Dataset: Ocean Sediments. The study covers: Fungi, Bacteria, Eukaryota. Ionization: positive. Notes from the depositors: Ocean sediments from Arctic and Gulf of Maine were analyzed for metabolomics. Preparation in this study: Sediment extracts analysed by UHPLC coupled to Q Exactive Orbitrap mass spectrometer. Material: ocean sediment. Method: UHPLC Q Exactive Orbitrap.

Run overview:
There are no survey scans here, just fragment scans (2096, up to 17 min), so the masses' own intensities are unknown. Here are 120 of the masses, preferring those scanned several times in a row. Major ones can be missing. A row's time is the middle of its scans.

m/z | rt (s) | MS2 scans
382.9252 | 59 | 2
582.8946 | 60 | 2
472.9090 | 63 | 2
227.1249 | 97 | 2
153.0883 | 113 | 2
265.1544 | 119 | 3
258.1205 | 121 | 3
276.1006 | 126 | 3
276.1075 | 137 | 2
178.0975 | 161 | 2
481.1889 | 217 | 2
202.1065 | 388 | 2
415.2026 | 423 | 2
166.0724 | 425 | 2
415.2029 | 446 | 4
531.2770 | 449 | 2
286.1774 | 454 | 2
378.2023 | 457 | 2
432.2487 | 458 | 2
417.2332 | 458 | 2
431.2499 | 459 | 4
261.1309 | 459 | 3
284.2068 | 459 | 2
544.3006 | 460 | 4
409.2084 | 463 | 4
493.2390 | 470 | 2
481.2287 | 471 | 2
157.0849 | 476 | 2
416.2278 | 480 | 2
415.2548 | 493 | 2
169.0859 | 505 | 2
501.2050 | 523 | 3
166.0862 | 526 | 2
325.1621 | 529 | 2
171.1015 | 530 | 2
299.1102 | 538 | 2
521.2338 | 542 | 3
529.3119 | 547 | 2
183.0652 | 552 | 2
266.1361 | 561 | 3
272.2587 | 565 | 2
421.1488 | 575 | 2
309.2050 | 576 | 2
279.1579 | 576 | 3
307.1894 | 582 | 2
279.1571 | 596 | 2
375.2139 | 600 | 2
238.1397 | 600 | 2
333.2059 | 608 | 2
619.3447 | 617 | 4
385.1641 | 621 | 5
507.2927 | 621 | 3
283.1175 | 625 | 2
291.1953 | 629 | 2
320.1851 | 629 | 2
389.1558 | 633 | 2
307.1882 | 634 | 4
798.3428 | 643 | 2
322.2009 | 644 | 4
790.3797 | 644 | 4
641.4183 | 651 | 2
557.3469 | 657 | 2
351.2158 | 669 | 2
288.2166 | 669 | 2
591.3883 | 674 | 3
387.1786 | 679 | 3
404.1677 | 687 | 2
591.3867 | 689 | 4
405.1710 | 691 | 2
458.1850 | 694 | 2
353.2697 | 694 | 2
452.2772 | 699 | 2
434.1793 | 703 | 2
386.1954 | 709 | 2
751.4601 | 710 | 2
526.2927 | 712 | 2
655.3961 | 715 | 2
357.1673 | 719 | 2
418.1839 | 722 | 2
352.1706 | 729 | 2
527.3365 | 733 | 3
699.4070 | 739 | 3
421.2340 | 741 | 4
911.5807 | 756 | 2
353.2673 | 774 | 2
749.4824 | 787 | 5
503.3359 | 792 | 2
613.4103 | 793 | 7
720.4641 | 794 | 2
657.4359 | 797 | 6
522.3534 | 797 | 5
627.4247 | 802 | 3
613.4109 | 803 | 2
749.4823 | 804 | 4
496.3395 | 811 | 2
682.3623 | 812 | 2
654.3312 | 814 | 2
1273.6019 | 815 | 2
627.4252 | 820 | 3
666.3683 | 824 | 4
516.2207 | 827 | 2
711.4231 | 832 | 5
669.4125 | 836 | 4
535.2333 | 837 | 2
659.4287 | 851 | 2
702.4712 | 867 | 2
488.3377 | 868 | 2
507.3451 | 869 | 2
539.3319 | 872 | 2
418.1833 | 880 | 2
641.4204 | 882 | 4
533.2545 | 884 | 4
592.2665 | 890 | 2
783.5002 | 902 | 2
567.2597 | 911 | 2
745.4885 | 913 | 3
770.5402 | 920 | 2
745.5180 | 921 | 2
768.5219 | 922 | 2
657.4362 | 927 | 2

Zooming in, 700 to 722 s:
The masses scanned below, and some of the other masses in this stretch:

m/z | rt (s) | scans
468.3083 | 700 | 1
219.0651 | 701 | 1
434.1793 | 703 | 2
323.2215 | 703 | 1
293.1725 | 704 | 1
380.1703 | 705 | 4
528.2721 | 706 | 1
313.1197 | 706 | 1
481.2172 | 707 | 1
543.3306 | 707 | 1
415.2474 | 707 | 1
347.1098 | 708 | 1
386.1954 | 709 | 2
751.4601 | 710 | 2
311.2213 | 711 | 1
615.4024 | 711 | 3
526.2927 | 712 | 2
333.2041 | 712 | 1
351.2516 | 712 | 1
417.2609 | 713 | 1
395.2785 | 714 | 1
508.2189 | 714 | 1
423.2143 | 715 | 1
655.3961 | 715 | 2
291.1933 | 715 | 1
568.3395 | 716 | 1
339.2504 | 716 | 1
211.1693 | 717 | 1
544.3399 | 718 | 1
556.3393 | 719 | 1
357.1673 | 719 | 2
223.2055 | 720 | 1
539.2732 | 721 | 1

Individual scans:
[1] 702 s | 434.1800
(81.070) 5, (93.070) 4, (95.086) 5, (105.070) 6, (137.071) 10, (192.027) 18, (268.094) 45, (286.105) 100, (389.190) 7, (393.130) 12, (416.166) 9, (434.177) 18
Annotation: Formula candidates: C21H25N5NaO4+ 0.35. Fragments with one fitting formula: 137.071 C7H9N2O+, 105.070 C8H9+, 95.086 C7H11+, 81.070 C6H9+.

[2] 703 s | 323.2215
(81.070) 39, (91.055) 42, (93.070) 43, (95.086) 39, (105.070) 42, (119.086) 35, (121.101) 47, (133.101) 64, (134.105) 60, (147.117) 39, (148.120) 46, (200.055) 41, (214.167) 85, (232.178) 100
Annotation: Composition C19H31O4+; not identified further. Some main peaks are unassigned, so the spectrum may be mixed.

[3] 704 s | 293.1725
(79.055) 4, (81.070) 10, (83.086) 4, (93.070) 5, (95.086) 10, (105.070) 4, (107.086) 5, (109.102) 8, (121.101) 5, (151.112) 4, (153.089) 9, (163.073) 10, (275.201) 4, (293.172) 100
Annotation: Likely formula C15H26O4 ([M+Na]+, ion C15H26NaO4+).
Peaks: 79.055: C6H7+; 81.070: C6H9+; 83.086: C6H11+; 93.070: C7H9+; 95.086: C7H11+ loss of C8H15NaO4; 105.070: C8H9+; 107.086: C8H11+ loss of C7H15NaO4; 109.102: C8H13+ loss of C7H13NaO4; 121.101: C9H13+ loss of C6H13NaO4; 151.112: C10H15O+ loss of C5H11NaO3; 153.089: C7H14NaO2+ loss of C8H12O2; 163.073: C8H12NaO2+ loss of C7H14O2; 293.172: C15H26NaO4+ precursor

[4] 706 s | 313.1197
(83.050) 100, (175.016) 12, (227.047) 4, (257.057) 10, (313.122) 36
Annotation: Formula candidates: C15H22O5P+ 0.55; C20H18NaO2+ 0.09. If right, neutral C15H21O5P, [M+H]+. Assuming C15H22O5P+: fragments: 257.057 C11H14O5P+, 227.047 C10H12O4P+, 175.016 C6H8O4P+, 83.050 C5H7O+.

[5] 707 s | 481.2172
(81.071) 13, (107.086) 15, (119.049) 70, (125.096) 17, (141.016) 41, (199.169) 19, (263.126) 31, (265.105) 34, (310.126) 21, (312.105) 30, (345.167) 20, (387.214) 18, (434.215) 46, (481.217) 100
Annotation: Fragments with one fitting formula: 125.096 C8H13O+, 107.086 C8H11+, 81.071 C6H9+.

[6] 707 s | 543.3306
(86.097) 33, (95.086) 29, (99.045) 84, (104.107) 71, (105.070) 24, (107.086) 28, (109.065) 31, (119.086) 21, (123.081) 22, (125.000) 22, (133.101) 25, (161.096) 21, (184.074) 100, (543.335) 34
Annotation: Formula candidates: C24H51N2O9S+ 0.09. Fragments with one fitting formula: 161.096 C11H13O+, 133.101 C10H13+, 123.081 C8H11O+, 119.086 C9H11+, 109.065 C7H9O+, 107.086 C8H11+, 105.070 C8H9+, 104.107 C5H14NO+, 99.045 C5H7O2+, 95.086 C7H11+, 86.097 C5H12N+.

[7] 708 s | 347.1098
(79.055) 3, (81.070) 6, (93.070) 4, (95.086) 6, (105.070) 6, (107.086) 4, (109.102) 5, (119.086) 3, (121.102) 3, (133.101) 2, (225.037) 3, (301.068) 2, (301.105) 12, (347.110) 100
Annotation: Likely formula C16H20O7 ([M+Na]+, ion C16H20NaO7+).
Peaks: 79.055: C6H7+; 81.070: C6H9+; 93.070: C7H9+; 95.086: C7H11+; 105.070: C8H9+; 107.086: C8H11+; 109.102: C8H13+; 119.086: C9H11+; 121.102: C9H13+; 133.101: C10H13+; 225.037: C8H10NaO6+ loss of C8H10O; 301.068: C14H14NaO6+ loss of C2H6O; 301.105: C15H18NaO5+ loss of CH2O2; 347.110: C16H20NaO7+ precursor

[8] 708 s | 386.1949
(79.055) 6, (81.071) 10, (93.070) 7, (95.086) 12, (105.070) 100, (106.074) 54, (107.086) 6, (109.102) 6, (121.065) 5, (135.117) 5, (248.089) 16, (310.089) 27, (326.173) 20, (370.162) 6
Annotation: Fragments with one fitting formula: 109.102 C8H13+, 107.086 C8H11+, 105.070 C8H9+, 95.086 C7H11+, 93.070 C7H9+, 81.071 C6H9+, 79.055 C6H7+.

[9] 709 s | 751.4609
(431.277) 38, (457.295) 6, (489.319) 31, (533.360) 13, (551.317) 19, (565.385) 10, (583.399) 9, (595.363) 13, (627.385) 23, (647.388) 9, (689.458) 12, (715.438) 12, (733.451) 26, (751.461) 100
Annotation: Ion formula probably C39H68NaO12+.
Possible structures for C39H68O12 [M+Na]+ (probability): CCC1(C2OC(C3OC(CO)(OCCOC)C(C)CC3C)CC2C)CCC(C2(C)CCC3(CC(O)C(C)C(C(C)C(OC)C(C)C(=O)O)O3)O2)O1: 10%; other: 90%
Peaks: 431.277: C24H40NaO5+; 457.295: C26H42NaO5+; 489.319: C27H46NaO6+; 583.399: C34H56NaO6+ loss of C5H12O6; 595.363: C36H51O7+; 733.451: C39H66NaO11+ loss of H2O; 751.461: C39H68NaO12+ precursor

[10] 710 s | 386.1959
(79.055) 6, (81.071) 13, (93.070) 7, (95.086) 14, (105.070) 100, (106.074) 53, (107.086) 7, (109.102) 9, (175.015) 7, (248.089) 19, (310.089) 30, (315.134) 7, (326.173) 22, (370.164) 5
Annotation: Fragments with one fitting formula: 109.102 C8H13+, 107.086 C8H11+, 105.070 C8H9+, 95.086 C7H11+, 93.070 C7H9+, 79.055 C6H7+.

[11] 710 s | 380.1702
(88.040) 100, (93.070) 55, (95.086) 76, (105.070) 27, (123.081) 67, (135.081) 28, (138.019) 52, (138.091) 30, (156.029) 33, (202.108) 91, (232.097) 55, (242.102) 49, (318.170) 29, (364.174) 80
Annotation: Likely formula C19H25NO7 ([M+H]+, ion C19H26NO7+).
Peaks: 88.040: C3H6NO2+; 93.070: C7H9+; 95.086: C7H11+; 105.070: C8H9+; 123.081: C8H11O+; 135.081: C9H11O+; 138.019: C6H4NO3+; 138.091: C8H12NO+; 156.029: C6H6NO4+; 202.108: C9H16NO4+ loss of C10H10O3; 232.097: C13H14NO3+ loss of C6H12O4; 242.102: C11H16NO5+ loss of C8H10O2; 318.170: C18H24NO4+ loss of CH2O3

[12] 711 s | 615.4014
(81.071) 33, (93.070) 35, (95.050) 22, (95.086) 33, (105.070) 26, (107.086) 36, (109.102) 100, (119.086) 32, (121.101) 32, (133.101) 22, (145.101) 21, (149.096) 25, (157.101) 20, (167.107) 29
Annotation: Ion formula probably C40H55O5+.
Peaks: 81.071: C6H9+; 93.070: C7H9+; 95.050: C6H7O+; 95.086: C7H11+; 105.070: C8H9+; 107.086: C8H11+; 109.102: C8H13+; 119.086: C9H11+; 121.101: C9H13+; 133.101: C10H13+; 145.101: C11H13+; 149.096: C10H13O+; 157.101: C12H13+; 167.107: C10H15O2+

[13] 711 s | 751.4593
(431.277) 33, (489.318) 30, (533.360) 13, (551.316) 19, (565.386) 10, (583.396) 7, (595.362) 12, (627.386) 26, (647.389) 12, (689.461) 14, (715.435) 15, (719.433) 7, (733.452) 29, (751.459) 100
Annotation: Ion formula probably C39H68NaO12+.

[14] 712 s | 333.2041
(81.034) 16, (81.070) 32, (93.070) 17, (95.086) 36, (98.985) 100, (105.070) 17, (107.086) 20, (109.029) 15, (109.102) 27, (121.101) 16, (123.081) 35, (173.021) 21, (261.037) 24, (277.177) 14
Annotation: Ion formula probably C18H30NaO4+. The call may need more than this one scan.
Peaks: 81.034: C5H5O+; 81.070: C6H9+; 93.070: C7H9+; 95.086: C7H11+; 105.070: C8H9+; 107.086: C8H11+; 109.029: C6H5O2+; 109.102: C8H13+; 121.101: C9H13+; 123.081: C8H11O+; 277.177: C15H26NaO3+ loss of C3H4O

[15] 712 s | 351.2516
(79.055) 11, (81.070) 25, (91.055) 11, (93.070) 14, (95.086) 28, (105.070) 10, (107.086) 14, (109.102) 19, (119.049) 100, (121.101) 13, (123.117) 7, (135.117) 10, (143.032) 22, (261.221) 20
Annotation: Ion formula probably C21H35O4+. A better scan would help confirm this.
Peaks: 79.055: C6H7+; 81.070: C6H9+; 91.055: C7H7+; 93.070: C7H9+; 95.086: C7H11+; 105.070: C8H9+; 107.086: C8H11+; 109.102: C8H13+; 119.049: C8H7O+; 121.101: C9H13+; 123.117: C9H15+; 135.117: C10H15+; 261.221: C18H29O+ loss of C3H6O3

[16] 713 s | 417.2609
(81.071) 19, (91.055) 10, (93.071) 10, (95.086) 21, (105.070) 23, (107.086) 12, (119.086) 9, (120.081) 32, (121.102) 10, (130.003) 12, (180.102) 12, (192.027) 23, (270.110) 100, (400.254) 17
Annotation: Fragments with one fitting formula: 121.102 C9H13+, 120.081 C8H10N+, 119.086 C9H11+, 107.086 C8H11+, 105.070 C8H9+, 95.086 C7H11+, 93.071 C7H9+, 91.055 C7H7+, 81.071 C6H9+.

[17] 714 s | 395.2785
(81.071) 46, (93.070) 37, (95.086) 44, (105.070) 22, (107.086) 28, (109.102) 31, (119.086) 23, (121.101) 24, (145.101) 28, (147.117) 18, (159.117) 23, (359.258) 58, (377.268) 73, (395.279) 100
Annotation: Ion formula probably C23H39O5+.
Peaks: 81.071: C6H9+; 93.070: C7H9+; 95.086: C7H11+; 105.070: C8H9+; 107.086: C8H11+; 109.102: C8H13+; 119.086: C9H11+; 121.101: C9H13+; 145.101: C11H13+; 147.117: C11H15+; 159.117: C12H15+; 377.268: C23H37O4+ loss of H2O; 395.279: C23H39O5+ precursor

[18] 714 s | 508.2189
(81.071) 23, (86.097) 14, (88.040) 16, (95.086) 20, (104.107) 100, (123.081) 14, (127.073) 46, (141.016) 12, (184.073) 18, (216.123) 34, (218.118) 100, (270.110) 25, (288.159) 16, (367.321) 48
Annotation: Fragments with one fitting formula: 123.081 C8H11O+, 104.107 C5H14NO+, 95.086 C7H11+, 88.040 C3H6NO2+, 86.097 C5H12N+, 81.071 C6H9+.

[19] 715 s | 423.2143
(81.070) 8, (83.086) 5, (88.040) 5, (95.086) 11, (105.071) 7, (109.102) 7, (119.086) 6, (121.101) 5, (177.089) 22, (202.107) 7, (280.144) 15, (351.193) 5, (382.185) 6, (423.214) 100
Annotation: Fragments with one fitting formula: 121.101 C9H13+, 119.086 C9H11+, 109.102 C8H13+, 105.071 C8H9+, 95.086 C7H11+, 88.040 C3H6NO2+, 83.086 C6H11+, 81.070 C6H9+.

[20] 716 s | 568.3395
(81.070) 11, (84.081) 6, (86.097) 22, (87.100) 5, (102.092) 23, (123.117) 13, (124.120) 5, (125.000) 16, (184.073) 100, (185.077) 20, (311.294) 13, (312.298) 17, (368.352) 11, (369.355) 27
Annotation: lysophosphatidylcholine; LPC 22:6; C30H50NO7P; [M+H]+.
Peaks: 81.070: C6H9+; 84.081: C5H10N+; 86.097: C5H12N+; 102.092: C5H12NO+; 123.117: C9H15+; 125.000: C2H6O4P+; 184.073: C5H15NO4P+; 368.352: C23H46NO2+ loss of C7H5O5P

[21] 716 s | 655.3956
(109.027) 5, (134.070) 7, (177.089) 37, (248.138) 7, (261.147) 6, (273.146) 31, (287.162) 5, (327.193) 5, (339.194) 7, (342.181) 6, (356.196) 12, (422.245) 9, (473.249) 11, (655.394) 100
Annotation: Unknown.

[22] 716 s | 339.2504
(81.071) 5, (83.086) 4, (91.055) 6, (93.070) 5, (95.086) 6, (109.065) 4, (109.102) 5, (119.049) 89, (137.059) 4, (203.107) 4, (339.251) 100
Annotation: Formula candidates: C18H36NaO4+ 0.21. Fragments with one fitting formula: 109.102 C8H13+, 95.086 C7H11+, 93.070 C7H9+, 91.055 C7H7+, 81.071 C6H9+.

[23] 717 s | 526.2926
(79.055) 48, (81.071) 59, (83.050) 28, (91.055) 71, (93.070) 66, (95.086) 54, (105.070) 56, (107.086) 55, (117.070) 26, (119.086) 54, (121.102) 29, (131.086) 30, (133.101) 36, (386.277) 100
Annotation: Ion formula probably C27H45NO7P+.
Peaks: 79.055: C6H7+; 81.071: C6H9+; 83.050: C5H7O+; 91.055: C7H7+; 93.070: C7H9+; 95.086: C7H11+; 105.070: C8H9+; 107.086: C8H11+; 117.070: C9H9+; 119.086: C9H11+; 121.102: C9H13+; 131.086: C10H11+; 133.101: C10H13+

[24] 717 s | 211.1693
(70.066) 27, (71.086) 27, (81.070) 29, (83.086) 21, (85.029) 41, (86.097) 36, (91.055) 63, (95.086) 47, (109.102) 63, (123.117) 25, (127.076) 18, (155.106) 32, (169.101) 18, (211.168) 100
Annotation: Neutral losses: C4H8 to 155.106. Fragments with one fitting formula: 155.106 C9H15O2+, 127.076 C7H11O2+, 123.117 C9H15+, 109.102 C8H13+, 95.086 C7H11+, 85.029 C4H5O2+, 83.086 C6H11+, 81.070 C6H9+, 71.086 C5H11+.

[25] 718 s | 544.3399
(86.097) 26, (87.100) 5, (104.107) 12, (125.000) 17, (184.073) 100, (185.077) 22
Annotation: Fragments are those of a lysophosphatidylcholine. Mass fits LPC 20:4, C28H50NO7P, as [M+H]+.
Peaks: 86.097: C5H12N+; 104.107: C5H14NO+; 125.000: C2H6O4P+; 184.073: C5H15NO4P+

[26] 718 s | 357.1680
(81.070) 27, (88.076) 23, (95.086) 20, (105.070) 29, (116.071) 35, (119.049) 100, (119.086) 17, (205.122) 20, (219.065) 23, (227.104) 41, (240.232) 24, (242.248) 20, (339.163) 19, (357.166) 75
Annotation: Fragments with one fitting formula: 119.086 C9H11+, 116.071 C5H10NO2+, 105.070 C8H9+, 95.086 C7H11+, 88.076 C4H10NO+, 81.070 C6H9+.

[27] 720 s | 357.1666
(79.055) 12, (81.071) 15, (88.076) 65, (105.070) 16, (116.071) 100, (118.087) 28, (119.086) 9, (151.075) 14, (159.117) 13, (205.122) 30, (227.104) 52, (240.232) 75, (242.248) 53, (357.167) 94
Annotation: Ion formula probably C19H26NaO5+. A better scan would help confirm this. Some main peaks are unassigned, so the spectrum may be mixed.

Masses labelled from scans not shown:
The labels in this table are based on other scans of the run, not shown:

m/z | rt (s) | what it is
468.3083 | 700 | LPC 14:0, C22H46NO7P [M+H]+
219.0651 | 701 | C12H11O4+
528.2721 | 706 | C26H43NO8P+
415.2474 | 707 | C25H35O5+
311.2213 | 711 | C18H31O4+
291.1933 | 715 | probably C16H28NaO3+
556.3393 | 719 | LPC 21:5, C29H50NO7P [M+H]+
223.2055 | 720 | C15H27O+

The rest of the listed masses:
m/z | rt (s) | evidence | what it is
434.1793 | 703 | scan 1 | unassigned
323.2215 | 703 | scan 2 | probably C19H31O4+ (the spectrum may be mixed)
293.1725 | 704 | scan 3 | probably C15H26O4 [M+Na]+
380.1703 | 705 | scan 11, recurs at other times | probably C19H25NO7 [M+H]+ (perhaps background, or a peak's tail)
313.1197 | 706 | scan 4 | unassigned
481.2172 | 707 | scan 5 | unassigned
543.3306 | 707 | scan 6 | unassigned
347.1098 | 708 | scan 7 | probably C16H20O7 [M+Na]+
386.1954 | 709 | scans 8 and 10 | unassigned
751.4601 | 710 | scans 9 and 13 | tentatively C39H68NaO12+
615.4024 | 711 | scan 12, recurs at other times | tentatively C40H55O5+ (perhaps background, or a peak's tail)
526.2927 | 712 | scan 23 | tentatively C27H45NO7P+
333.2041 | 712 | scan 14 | tentatively C18H30NaO4+
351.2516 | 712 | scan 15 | tentatively C21H35O4+
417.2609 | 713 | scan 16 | unassigned
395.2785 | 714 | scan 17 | tentatively C23H39O5+
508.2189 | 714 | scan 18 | unassigned
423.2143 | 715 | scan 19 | unassigned
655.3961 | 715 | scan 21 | unassigned
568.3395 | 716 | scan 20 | LPC 22:6, C30H50NO7P [M+H]+
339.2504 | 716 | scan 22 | unassigned
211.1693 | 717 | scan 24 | unassigned
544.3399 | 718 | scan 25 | LPC 20:4, C28H50NO7P [M+H]+
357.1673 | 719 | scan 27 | tentatively C19H26NaO5+ (the spectrum may be mixed)
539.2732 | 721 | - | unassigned